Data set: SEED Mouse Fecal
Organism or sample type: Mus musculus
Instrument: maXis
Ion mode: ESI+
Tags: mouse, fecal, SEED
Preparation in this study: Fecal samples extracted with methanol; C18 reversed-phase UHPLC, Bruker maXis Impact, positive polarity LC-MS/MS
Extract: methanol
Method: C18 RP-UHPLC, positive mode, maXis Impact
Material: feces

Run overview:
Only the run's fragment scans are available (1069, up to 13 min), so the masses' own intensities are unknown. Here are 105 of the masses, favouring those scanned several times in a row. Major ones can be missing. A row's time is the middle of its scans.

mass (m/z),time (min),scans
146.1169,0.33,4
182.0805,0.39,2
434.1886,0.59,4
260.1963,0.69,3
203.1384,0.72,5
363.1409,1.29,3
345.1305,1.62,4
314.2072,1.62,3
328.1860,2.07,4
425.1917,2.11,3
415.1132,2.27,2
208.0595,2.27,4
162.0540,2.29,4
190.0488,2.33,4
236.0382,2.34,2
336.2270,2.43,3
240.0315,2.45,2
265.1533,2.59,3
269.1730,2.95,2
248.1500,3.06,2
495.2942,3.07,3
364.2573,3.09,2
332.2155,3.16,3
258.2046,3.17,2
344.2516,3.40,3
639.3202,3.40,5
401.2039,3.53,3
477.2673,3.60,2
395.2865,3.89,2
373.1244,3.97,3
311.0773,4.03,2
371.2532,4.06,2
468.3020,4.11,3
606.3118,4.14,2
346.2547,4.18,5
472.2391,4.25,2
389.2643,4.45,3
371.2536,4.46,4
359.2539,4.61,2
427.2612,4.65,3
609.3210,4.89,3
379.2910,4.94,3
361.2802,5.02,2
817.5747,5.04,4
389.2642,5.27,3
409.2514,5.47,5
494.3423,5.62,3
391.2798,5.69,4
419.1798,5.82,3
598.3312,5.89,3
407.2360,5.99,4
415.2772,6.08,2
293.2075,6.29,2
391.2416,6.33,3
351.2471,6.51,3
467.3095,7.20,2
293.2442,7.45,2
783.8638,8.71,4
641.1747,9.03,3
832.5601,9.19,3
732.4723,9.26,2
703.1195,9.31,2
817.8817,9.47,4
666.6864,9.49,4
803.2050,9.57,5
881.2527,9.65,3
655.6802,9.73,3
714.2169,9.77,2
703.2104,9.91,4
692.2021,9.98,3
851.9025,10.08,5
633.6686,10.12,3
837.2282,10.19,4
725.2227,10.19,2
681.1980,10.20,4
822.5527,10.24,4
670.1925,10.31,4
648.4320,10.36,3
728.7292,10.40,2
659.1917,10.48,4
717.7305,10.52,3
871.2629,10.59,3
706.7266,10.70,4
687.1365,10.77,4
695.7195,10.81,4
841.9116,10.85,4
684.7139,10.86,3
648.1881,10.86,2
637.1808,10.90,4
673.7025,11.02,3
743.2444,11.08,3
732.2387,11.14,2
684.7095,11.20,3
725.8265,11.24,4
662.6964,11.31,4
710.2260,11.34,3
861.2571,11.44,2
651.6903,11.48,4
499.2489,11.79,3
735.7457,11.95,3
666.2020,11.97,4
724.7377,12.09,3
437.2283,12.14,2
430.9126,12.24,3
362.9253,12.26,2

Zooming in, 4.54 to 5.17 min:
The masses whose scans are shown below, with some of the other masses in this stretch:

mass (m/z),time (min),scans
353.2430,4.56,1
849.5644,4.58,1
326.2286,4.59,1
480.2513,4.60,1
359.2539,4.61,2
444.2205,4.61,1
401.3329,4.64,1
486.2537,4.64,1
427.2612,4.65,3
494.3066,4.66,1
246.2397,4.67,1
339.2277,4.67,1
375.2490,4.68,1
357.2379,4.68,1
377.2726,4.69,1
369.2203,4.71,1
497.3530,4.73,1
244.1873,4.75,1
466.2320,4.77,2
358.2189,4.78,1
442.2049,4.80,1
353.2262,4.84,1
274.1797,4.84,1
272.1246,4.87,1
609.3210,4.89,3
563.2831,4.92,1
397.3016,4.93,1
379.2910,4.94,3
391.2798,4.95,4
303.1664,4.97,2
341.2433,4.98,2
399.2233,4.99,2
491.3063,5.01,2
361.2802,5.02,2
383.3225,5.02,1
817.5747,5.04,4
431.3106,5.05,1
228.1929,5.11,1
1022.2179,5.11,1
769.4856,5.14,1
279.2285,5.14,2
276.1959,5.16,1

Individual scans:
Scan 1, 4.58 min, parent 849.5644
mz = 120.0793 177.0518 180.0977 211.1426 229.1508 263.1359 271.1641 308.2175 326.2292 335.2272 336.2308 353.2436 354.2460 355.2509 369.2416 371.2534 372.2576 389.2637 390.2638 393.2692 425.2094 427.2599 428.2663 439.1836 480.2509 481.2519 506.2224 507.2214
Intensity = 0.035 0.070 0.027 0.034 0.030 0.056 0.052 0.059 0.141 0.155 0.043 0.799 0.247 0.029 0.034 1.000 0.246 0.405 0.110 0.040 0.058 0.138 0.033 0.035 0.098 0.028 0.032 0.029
Composition C48H81O12+; not identified further. Class: Steroids and steroid derivatives.
Fragment ions:
  427.2599: C30H35O2+
  425.2094: C29H29O3+
  389.2637: C24H37O4+
  371.2534: C24H35O3+
  353.2436: C24H33O2+
  177.0518: C10H9O3+

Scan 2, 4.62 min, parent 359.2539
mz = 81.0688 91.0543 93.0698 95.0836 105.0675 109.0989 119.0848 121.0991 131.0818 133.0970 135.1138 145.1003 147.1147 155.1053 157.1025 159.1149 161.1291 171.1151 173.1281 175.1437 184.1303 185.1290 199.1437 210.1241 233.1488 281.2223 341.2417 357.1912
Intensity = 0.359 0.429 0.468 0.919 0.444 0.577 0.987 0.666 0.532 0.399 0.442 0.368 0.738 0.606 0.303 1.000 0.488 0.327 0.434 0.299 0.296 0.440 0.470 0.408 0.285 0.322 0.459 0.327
Tentative formulas, best first: C18H35N2O5+, score 0.86. If right, neutral C18H34N2O5, [M+H]+. If C18H35N2O5+: assigned ions: 341.2417 C18H33N2O4+, 281.2223 C16H29N2O2+, 233.1488 C10H21N2O4+, 199.1437 C10H19N2O2+, 185.1290 C9H17N2O2+, 184.1303 C10H18NO2+, 175.1437 C8H19N2O2+, 173.1281 C8H17N2O2+, 171.1151 C13H15+, 161.1291 C7H17N2O2+, 159.1149 C12H15+, 155.1053 C9H15O2+, 147.1147 C11H15+, 145.1003 C11H13+, 133.0970 C5H13N2O2+, 131.0818 C5H11N2O2+, 121.0991 C9H13+, 119.0848 C9H11+, 109.0989 C8H13+, 105.0675 C8H9+, 95.0836 C7H11+, 93.0698 C7H9+, 91.0543 C7H7+, 81.0688 C6H9+. Mass differences fit H2O to 341.2417.

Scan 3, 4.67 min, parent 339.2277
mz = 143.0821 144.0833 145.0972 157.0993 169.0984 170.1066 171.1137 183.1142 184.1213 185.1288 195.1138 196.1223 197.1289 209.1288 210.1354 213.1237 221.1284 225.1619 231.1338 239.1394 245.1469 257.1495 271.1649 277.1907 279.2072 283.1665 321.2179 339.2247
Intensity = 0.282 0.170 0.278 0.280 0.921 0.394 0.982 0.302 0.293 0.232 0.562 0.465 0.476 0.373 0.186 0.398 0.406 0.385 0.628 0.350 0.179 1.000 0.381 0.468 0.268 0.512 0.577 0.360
Composition C23H31O2+; not identified further.
Fragment ions:
  321.2179: C23H29O+
  283.1665: C19H23O2+
  279.2072: C21H27+
  277.1907: C21H25+
  271.1649: C18H23O2+
  257.1495: C17H21O2+
  239.1394: C17H19O+
  225.1619: C17H21+
  213.1237: C15H17O+
  209.1288: C16H17+
  195.1138: C15H15+
  183.1142: C14H15+
  169.0984: C13H13+
  157.0993: C12H13+

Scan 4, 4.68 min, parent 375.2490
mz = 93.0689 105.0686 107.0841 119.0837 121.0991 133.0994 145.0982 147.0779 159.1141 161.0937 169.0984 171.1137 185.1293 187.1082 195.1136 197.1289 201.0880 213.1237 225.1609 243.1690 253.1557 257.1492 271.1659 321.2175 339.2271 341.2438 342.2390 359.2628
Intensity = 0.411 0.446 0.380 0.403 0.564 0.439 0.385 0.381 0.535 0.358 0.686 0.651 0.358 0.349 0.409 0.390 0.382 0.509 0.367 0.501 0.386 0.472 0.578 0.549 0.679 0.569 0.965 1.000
Ion C23H35O4+, likely [M+H]+ of C23H34O4; structure open.
Fragment ions:
  339.2271: C23H31O2+
  321.2175: C23H29O+
  271.1659: C18H23O2+
  257.1492: C17H21O2+
  225.1609: C17H21+
  213.1237: C15H17O+
  201.0880: C13H13O2+
  195.1136: C15H15+
  185.1293: C14H17+
  169.0984: C13H13+
  161.0937: C11H13O+
  159.1141: C12H15+
  147.0779: C10H11O+
  133.0994: C10H13+
  121.0991: C9H13+
  119.0837: C9H11+
  107.0841: C8H11+
  105.0686: C8H9+
  93.0689: C7H9+
Possible structures for C23H34O4 [M+H]+ (probability):
  Calcitroate, C=C1C(=CC=C2CCCC3(C)C2CCC3C(C)CC(=O)O)CC(O)CC1O 7%
  Digitoxigenin, CC12CCC(O)CC1CCC1C2CCC2(C)C(C3=CC(=O)OC3)CCC12O 4%
  not listed 89%

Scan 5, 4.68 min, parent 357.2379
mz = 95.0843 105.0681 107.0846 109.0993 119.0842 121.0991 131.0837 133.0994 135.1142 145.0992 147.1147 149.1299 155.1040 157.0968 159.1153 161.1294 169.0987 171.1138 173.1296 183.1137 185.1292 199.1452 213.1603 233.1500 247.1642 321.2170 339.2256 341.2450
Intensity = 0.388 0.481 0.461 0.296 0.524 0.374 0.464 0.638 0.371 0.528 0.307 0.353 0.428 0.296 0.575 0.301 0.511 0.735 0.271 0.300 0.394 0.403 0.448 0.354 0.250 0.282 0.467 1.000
Elutes with scan 4, and the two masses fit one molecule, C23H34O4, as [M+H]+ there and [M+H-H2O]+ here. Going by this scan only: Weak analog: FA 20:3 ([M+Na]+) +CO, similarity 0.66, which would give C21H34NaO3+. Mass differences fit H2O to 339.2256, 2 H2O to 321.2170.

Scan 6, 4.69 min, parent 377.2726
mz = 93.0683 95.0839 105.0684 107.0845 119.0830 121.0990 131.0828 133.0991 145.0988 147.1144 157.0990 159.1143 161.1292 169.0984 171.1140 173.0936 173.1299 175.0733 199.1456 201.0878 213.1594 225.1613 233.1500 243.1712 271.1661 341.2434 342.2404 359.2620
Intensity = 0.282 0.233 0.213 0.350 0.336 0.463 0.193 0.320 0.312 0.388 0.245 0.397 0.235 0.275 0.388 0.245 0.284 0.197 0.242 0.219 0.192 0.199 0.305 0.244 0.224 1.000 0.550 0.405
Tentative composition C23H37O4+. This ion alone may not settle the call.
Fragment ions:
  341.2434: C23H33O2+
  243.1712: C17H23O+
  233.1500: C15H21O2+
  201.0878: C13H13O2+
  199.1456: C15H19+
  175.0733: C11H11O2+
  173.1299: C13H17+
  173.0936: C12H13O+
  171.1140: C13H15+
  169.0984: C13H13+
  159.1143: C12H15+
  157.0990: C12H13+
  147.1144: C11H15+
  145.0988: C11H13+
  133.0991: C10H13+
  121.0990: C9H13+
  119.0830: C9H11+
  107.0845: C8H11+
  105.0684: C8H9+
  95.0839: C7H11+
  93.0683: C7H9+

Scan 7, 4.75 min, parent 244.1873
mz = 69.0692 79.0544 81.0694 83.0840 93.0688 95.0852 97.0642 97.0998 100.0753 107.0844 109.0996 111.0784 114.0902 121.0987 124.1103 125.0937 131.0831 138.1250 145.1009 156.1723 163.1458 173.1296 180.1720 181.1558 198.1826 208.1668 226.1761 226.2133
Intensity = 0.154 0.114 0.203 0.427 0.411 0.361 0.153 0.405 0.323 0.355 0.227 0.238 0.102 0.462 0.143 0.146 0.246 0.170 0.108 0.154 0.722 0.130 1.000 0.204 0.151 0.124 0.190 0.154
Ion C13H26NO3+, likely [M+H]+ of C13H25NO3; structure open. Class: Fatty Acyls.
Fragment ions:
  208.1668: C13H22NO+
  198.1826: C12H24NO+
  181.1558: C12H21O+
  180.1720: C12H22N+
  173.1296: C13H17+
  163.1458: C12H19+
  156.1723: C10H22N+
  145.1009: C11H13+
  131.0831: C10H11+
  125.0937: C8H13O+
  124.1103: C8H14N+
  121.0987: C9H13+
  114.0902: C6H12NO+
  111.0784: C7H11O+
  109.0996: C8H13+
  107.0844: C8H11+
  100.0753: C5H10NO+
  97.0998: C7H13+
  97.0642: C6H9O+
  95.0852: C7H11+
  93.0688: C7H9+
  83.0840: C6H11+
  81.0694: C6H9+
  79.0544: C6H7+
  69.0692: C5H9+
Possible structures for C13H25NO3 [M+H]+ (probability):
  13-amino-13-oxotridecanoic acid, NC(=O)CCCCCCCCCCCC(=O)O (in silico) 19%
  not listed 81%

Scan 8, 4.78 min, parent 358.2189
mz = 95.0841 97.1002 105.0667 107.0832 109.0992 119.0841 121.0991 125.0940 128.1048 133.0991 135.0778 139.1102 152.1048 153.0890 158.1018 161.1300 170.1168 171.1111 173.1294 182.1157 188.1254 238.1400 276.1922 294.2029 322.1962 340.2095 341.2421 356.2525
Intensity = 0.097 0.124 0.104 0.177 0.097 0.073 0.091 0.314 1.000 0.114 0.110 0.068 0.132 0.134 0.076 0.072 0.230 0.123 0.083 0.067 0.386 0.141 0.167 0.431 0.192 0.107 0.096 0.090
Tentative composition C18H32NO6+. This spectrum alone may not be enough to confirm it.
Fragment ions:
  340.2095: C18H30NO5+
  322.1962: C18H28NO4+
  294.2029: C17H28NO3+
  276.1922: C17H26NO2+
  188.1254: C9H18NO3+
  182.1157: C10H16NO2+
  170.1168: C9H16NO2+
  161.1300: C12H17+
  153.0890: C9H13O2+
  152.1048: C9H14NO+
  139.1102: C9H15O+
  135.0778: C9H11O+
  133.0991: C10H13+
  128.1048: C7H14NO+
  125.0940: C8H13O+
  121.0991: C9H13+
  119.0841: C9H11+
  109.0992: C8H13+
  107.0832: C8H11+
  97.1002: C7H13+
  95.0841: C7H11+

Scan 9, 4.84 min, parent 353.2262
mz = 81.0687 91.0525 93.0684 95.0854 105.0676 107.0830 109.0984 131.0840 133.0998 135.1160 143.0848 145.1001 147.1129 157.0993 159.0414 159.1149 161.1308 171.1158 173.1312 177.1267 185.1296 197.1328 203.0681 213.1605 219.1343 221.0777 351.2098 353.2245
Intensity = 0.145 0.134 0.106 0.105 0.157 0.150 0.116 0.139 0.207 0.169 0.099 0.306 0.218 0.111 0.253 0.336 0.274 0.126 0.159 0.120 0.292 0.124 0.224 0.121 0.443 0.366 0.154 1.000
Tentative composition C18H34NaO5+. A better scan would help confirm this.
Fragment ions:
  353.2245: C18H34NaO5+ (precursor)
  219.1343: C12H20NaO2+
  213.1605: C16H21+
  197.1328: C15H17+
  177.1267: C12H17O+
  173.1312: C13H17+
  171.1158: C13H15+
  145.1001: C11H13+
  143.0848: C11H11+
  135.1160: C10H15+
  133.0998: C10H13+
  95.0854: C7H11+

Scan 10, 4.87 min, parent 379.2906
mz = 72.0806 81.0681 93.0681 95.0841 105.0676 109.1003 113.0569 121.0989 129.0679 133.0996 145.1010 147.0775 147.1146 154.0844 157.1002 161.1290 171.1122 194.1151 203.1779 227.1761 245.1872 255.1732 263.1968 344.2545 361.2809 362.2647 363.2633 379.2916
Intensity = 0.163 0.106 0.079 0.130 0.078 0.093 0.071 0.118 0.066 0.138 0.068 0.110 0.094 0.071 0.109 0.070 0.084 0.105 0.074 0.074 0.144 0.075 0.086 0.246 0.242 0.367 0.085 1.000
Tentative formulas, best first: C20H40N2NaO3+, score 0.11. Mass differences fit NH3 to 362.2647. By mass alone: 72.0806 C4H10N+.

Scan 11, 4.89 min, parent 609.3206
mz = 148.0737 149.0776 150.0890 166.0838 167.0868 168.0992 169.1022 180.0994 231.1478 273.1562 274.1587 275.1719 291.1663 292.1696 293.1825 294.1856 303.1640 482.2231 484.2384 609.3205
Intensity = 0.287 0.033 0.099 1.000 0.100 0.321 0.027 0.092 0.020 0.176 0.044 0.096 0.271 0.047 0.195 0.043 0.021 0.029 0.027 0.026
Composition C33H45N4O7+; not identified further. Class: Tetrapyrroles and derivatives.
Fragment ions:
  609.3205: C33H45N4O7+ (precursor)
  148.0737: C9H10NO+

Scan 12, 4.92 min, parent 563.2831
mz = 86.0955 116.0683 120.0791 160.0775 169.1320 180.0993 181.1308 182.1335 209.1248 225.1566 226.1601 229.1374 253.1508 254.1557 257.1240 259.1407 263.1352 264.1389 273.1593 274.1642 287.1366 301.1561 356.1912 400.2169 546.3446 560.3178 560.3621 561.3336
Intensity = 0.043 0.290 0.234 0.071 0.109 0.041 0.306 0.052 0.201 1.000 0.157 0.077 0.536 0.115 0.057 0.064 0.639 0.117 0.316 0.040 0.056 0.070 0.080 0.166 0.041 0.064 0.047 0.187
Tentative composition C28H43N4O6S+.
Fragment ions:
  229.1374: C11H21N2OS+
  181.1308: C10H17N2O+
  169.1320: C9H17N2O+
  160.0775: C7H14NOS+
  120.0791: C8H10N+
  86.0955: C5H12N+

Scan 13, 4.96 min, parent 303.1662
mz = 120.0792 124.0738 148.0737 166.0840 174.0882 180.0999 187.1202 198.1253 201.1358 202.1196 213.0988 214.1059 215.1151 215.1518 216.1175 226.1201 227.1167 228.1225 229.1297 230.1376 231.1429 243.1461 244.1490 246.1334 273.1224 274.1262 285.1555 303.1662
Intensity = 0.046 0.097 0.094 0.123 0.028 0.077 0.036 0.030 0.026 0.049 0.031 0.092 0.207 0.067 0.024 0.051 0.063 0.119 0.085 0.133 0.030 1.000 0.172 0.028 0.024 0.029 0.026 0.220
Tentative formulas, best first: C12H23N4O5+, score 0.65. If right, neutral C12H22N4O5, [M+H]+. If C12H23N4O5+: fragment formulas: 243.1461 C10H19N4O3+, 230.1376 C11H20NO4+, 228.1225 C11H18NO4+, 214.1059 C10H16NO4+, 180.0999 C10H14NO2+, 148.0737 C9H10NO+, 124.0738 C7H10NO+, 120.0792 C8H10N+.

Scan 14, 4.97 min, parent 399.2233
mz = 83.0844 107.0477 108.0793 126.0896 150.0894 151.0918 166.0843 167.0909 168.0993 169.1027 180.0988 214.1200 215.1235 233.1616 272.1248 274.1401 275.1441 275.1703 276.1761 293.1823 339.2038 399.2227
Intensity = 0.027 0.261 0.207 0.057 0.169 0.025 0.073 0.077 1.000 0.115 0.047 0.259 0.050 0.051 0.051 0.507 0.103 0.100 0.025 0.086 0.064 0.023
Ion C23H31N2O4+, likely [M+H]+ of C23H30N2O4; structure open.
Fragment ions:
  399.2227: C23H31N2O4+ (precursor)
  339.2038: C21H27N2O2+
  293.1823: C16H25N2O3+
  274.1401: C16H20NO3+
  272.1248: C16H18NO3+
  233.1616: C14H21N2O+
  214.1200: C14H16NO+
  180.0988: C10H14NO2+
  168.0993: C9H14NO2+
  166.0843: C9H12NO2+
  150.0894: C9H12NO+
  126.0896: C7H12NO+
  108.0793: C7H10N+
  107.0477: C7H7O+

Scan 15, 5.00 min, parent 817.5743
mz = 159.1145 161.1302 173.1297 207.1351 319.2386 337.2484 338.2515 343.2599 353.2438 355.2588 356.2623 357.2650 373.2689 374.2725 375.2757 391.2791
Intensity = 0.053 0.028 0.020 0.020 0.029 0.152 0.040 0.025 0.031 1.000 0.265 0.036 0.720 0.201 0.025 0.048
Composition C48H81O10+; not identified further. A better scan would help confirm this.
Fragment ions:
  391.2791: C24H39O4+
  373.2689: C24H37O3+
  355.2588: C24H35O2+
  337.2484: C24H33O+
  159.1145: C12H15+

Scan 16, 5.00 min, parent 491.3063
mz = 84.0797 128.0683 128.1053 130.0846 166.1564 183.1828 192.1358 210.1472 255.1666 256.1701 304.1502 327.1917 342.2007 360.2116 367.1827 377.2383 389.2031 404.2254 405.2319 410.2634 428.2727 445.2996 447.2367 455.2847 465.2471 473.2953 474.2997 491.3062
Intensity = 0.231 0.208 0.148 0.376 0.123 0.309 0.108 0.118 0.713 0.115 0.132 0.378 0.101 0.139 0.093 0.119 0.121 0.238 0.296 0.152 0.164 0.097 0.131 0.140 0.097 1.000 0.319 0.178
Tentative composition C27H43N2O6+. A better scan would help confirm this.
Fragment ions:
  491.3062: C27H43N2O6+ (precursor)
  473.2953: C27H41N2O5+
  455.2847: C27H39N2O4+
  445.2996: C26H41N2O4+
  428.2727: C26H38NO4+
  405.2319: C22H33N2O5+
  389.2031: C21H29N2O5+
  377.2383: C21H33N2O4+
  367.1827: C18H27N2O6+
  360.2116: C21H30NO4+
  304.1502: C17H22NO4+
  255.1666: C13H23N2O3+
  210.1472: C12H20NO2+
  192.1358: C12H18NO+
  183.1828: C11H23N2+
  166.1564: C11H20N+
  130.0846: C6H12NO2+
  128.1053: C7H14NO+
  128.0683: C6H10NO2+
  84.0797: C5H10N+

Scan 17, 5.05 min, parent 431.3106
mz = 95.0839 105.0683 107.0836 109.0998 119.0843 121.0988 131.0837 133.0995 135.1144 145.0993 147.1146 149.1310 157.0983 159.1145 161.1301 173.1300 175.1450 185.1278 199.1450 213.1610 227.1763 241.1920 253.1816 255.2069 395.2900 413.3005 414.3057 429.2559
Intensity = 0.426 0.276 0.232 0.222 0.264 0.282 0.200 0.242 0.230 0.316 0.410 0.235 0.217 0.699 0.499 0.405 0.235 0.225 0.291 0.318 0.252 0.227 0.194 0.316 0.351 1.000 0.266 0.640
[M+H-2H2O]+ of C27H46O6; a weak lead is CC(CCC(=O)OCCCO)C1CCC2C3C(O)C(O)C4CC(O)CCC4(C)C3CCC12C or something close to it. Class: Steroids and steroid derivatives. A better scan would help confirm this.
Fragment ions:
  413.3005: C27H41O3+
  395.2900: C27H39O2+
  255.2069: C19H27+
  241.1920: C18H25+
  227.1763: C17H23+
  213.1610: C16H21+
  199.1450: C15H19+
  173.1300: C13H17+
  161.1301: C12H17+
  159.1145: C12H15+
  149.1310: C11H17+
  147.1146: C11H15+
  145.0993: C11H13+
  135.1144: C10H15+
  133.0995: C10H13+
  131.0837: C10H11+
  121.0988: C9H13+
  119.0843: C9H11+
  109.0998: C8H13+
  107.0836: C8H11+
  105.0683: C8H9+
  95.0839: C7H11+
Possible structures for C27H46O6 [M+H-2H2O]+ (probability):
  CC(CCC(=O)OCCCO)C1CCC2C3C(O)C(O)C4CC(O)CCC4(C)C3CCC12C 11%
  not listed 89%

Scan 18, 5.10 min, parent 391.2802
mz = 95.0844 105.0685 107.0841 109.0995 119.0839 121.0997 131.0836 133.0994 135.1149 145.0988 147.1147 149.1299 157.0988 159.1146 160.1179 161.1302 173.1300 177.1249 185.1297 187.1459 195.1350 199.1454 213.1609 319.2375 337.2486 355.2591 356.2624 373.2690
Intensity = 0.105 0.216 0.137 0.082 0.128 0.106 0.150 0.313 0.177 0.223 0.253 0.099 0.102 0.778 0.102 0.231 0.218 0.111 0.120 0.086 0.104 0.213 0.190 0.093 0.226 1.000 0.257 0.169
Ion C24H39O4+, likely [M+H]+ of C24H38O4; structure open. Class: Steroids and steroid derivatives. A better scan would help confirm this.
Fragment ions:
  373.2690: C24H37O3+
  355.2591: C24H35O2+
  337.2486: C24H33O+
  319.2375: C24H31+
  213.1609: C16H21+
  199.1454: C15H19+
  195.1350: C12H19O2+
  187.1459: C14H19+
  185.1297: C14H17+
  177.1249: C12H17O+
  173.1300: C13H17+
  161.1302: C12H17+
  159.1146: C12H15+
  157.0988: C12H13+
  149.1299: C11H17+
  147.1147: C11H15+
  145.0988: C11H13+
  135.1149: C10H15+
  133.0994: C10H13+
  131.0836: C10H11+
  121.0997: C9H13+
  119.0839: C9H11+
  109.0995: C8H13+
  107.0841: C8H11+
  105.0685: C8H9+
  95.0844: C7H11+
Possible structures (probability):
  CC(CCC(=O)O)C1CCC2C3CC(=O)C4CC(O)CCC4(C)C3CCC12C as [M+H]+ 14%
  3beta,7beta-Dihydroxychol-5-en-24-oic Acid, CC(CCC(=O)O)C1CCC2C3C(O)C=C4CC(O)CCC4(C)C3CCC12C as [M+H]+ 6%
  Muricholic acid, CC(CCC(=O)O)C1CCC2C3C(O)C(O)C4CC(O)CCC4(C)C3CCC12C as [M+H-H2O]+ 4%
  12alpha-hydroxy-3-oxo-5beta-cholan-24-oate, CC(CCC(=O)O)C1CCC2C3CCC4CC(=O)CCC4(C)C3CC(O)C12C as [M+H]+ 3%
  not listed 73%

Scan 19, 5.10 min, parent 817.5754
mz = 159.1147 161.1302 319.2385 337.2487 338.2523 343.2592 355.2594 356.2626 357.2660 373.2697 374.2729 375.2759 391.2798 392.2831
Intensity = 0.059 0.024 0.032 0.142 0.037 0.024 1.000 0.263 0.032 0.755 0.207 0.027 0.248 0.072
Tentative composition C48H81O10+. A better scan would help confirm this.
Fragment ions:
  391.2798: C24H39O4+
  373.2697: C24H37O3+
  355.2594: C24H35O2+
  337.2487: C24H33O+
  159.1147: C12H15+

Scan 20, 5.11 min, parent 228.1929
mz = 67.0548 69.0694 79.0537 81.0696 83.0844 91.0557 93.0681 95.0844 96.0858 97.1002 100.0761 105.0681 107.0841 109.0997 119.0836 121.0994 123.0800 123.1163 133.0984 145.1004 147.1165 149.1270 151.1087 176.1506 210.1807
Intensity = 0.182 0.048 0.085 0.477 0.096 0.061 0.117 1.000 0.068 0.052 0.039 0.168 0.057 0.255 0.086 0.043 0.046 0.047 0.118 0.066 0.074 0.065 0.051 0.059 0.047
Composition C13H26NO2+; not identified further.
Fragment ions:
  147.1165: C11H15+
  123.1163: C9H15+
  123.0800: C8H11O+
  121.0994: C9H13+
  119.0836: C9H11+
  109.0997: C8H13+
  107.0841: C8H11+
  105.0681: C8H9+
  97.1002: C7H13+
  95.0844: C7H11+
  93.0681: C7H9+
  83.0844: C6H11+
  81.0696: C6H9+
  79.0537: C6H7+
  69.0694: C5H9+
  67.0548: C5H7+

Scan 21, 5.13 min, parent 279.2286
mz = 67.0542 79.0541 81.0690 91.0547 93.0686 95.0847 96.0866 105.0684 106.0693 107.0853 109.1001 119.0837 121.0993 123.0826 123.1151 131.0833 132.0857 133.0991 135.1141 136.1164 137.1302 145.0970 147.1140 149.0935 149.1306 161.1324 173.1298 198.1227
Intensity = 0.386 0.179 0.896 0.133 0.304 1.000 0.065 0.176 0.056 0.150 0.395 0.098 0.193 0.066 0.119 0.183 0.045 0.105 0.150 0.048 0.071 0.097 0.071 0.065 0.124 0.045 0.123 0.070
Composition C18H31O2+; not identified further. Class: Fatty Acyls. A better scan would help confirm this.
Fragment ions:
  161.1324: C12H17+
  149.1306: C11H17+
  149.0935: C10H13O+
  137.1302: C10H17+
  133.0991: C10H13+
  131.0833: C10H11+
  123.1151: C9H15+
  121.0993: C9H13+
  119.0837: C9H11+
  109.1001: C8H13+
  107.0853: C8H11+
  105.0684: C8H9+
  95.0847: C7H11+
  93.0686: C7H9+
  91.0547: C7H7+
  81.0690: C6H9+
  79.0541: C6H7+
  67.0542: C5H7+

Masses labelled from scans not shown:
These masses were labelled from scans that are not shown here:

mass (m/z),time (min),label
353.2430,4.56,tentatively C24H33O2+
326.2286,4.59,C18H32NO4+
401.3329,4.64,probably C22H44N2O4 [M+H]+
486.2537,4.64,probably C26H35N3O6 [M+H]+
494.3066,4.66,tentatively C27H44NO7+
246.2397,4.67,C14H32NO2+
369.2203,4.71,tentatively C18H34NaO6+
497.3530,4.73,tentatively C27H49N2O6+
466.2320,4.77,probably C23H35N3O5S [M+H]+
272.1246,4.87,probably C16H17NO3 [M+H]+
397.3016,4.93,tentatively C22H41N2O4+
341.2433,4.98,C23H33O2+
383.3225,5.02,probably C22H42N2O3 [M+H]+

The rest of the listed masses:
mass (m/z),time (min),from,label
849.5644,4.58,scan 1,C48H81O12+
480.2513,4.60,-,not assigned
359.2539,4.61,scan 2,not assigned
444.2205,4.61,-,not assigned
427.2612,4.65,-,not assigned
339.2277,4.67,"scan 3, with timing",probably [M+H-2H2O]+ of the molecule that gives 375.2490 (C23H34O4)
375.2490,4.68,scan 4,probably C23H34O4 [M+H]+
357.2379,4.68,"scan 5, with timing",probably [M+H-H2O]+ of the molecule that gives 375.2490 (C23H34O4)
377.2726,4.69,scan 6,tentatively C23H37O4+
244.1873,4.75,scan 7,probably C13H25NO3 [M+H]+
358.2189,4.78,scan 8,tentatively C18H32NO6+
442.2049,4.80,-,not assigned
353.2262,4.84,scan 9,tentatively C18H34NaO5+
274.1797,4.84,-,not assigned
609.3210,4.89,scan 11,C33H45N4O7+
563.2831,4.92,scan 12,tentatively C28H43N4O6S+
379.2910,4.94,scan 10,not assigned
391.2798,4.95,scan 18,probably C24H38O4 [M+H]+
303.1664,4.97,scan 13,not assigned
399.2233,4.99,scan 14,probably C23H30N2O4 [M+H]+
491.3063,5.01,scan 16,tentatively C27H43N2O6+
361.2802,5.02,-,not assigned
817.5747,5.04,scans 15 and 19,probably C48H81O10+
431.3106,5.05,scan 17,"tentatively CC(CCC(=O)OCCCO)C1CCC2C3C(O)C(O)C4CC(O)CCC4(C)C3CCC12C or an isomer, C27H46O6 [M+H-2H2O]+"
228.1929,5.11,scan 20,C13H26NO2+
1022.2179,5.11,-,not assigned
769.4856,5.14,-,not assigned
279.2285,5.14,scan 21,probably C18H31O2+
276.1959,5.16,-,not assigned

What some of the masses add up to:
- At 4.68 min, 3 masses probably come from one molecule, C23H34O4: 375.2490 [M+H]+, 357.2379 [M+H-H2O]+ and 339.2277 [M+H-2H2O]+.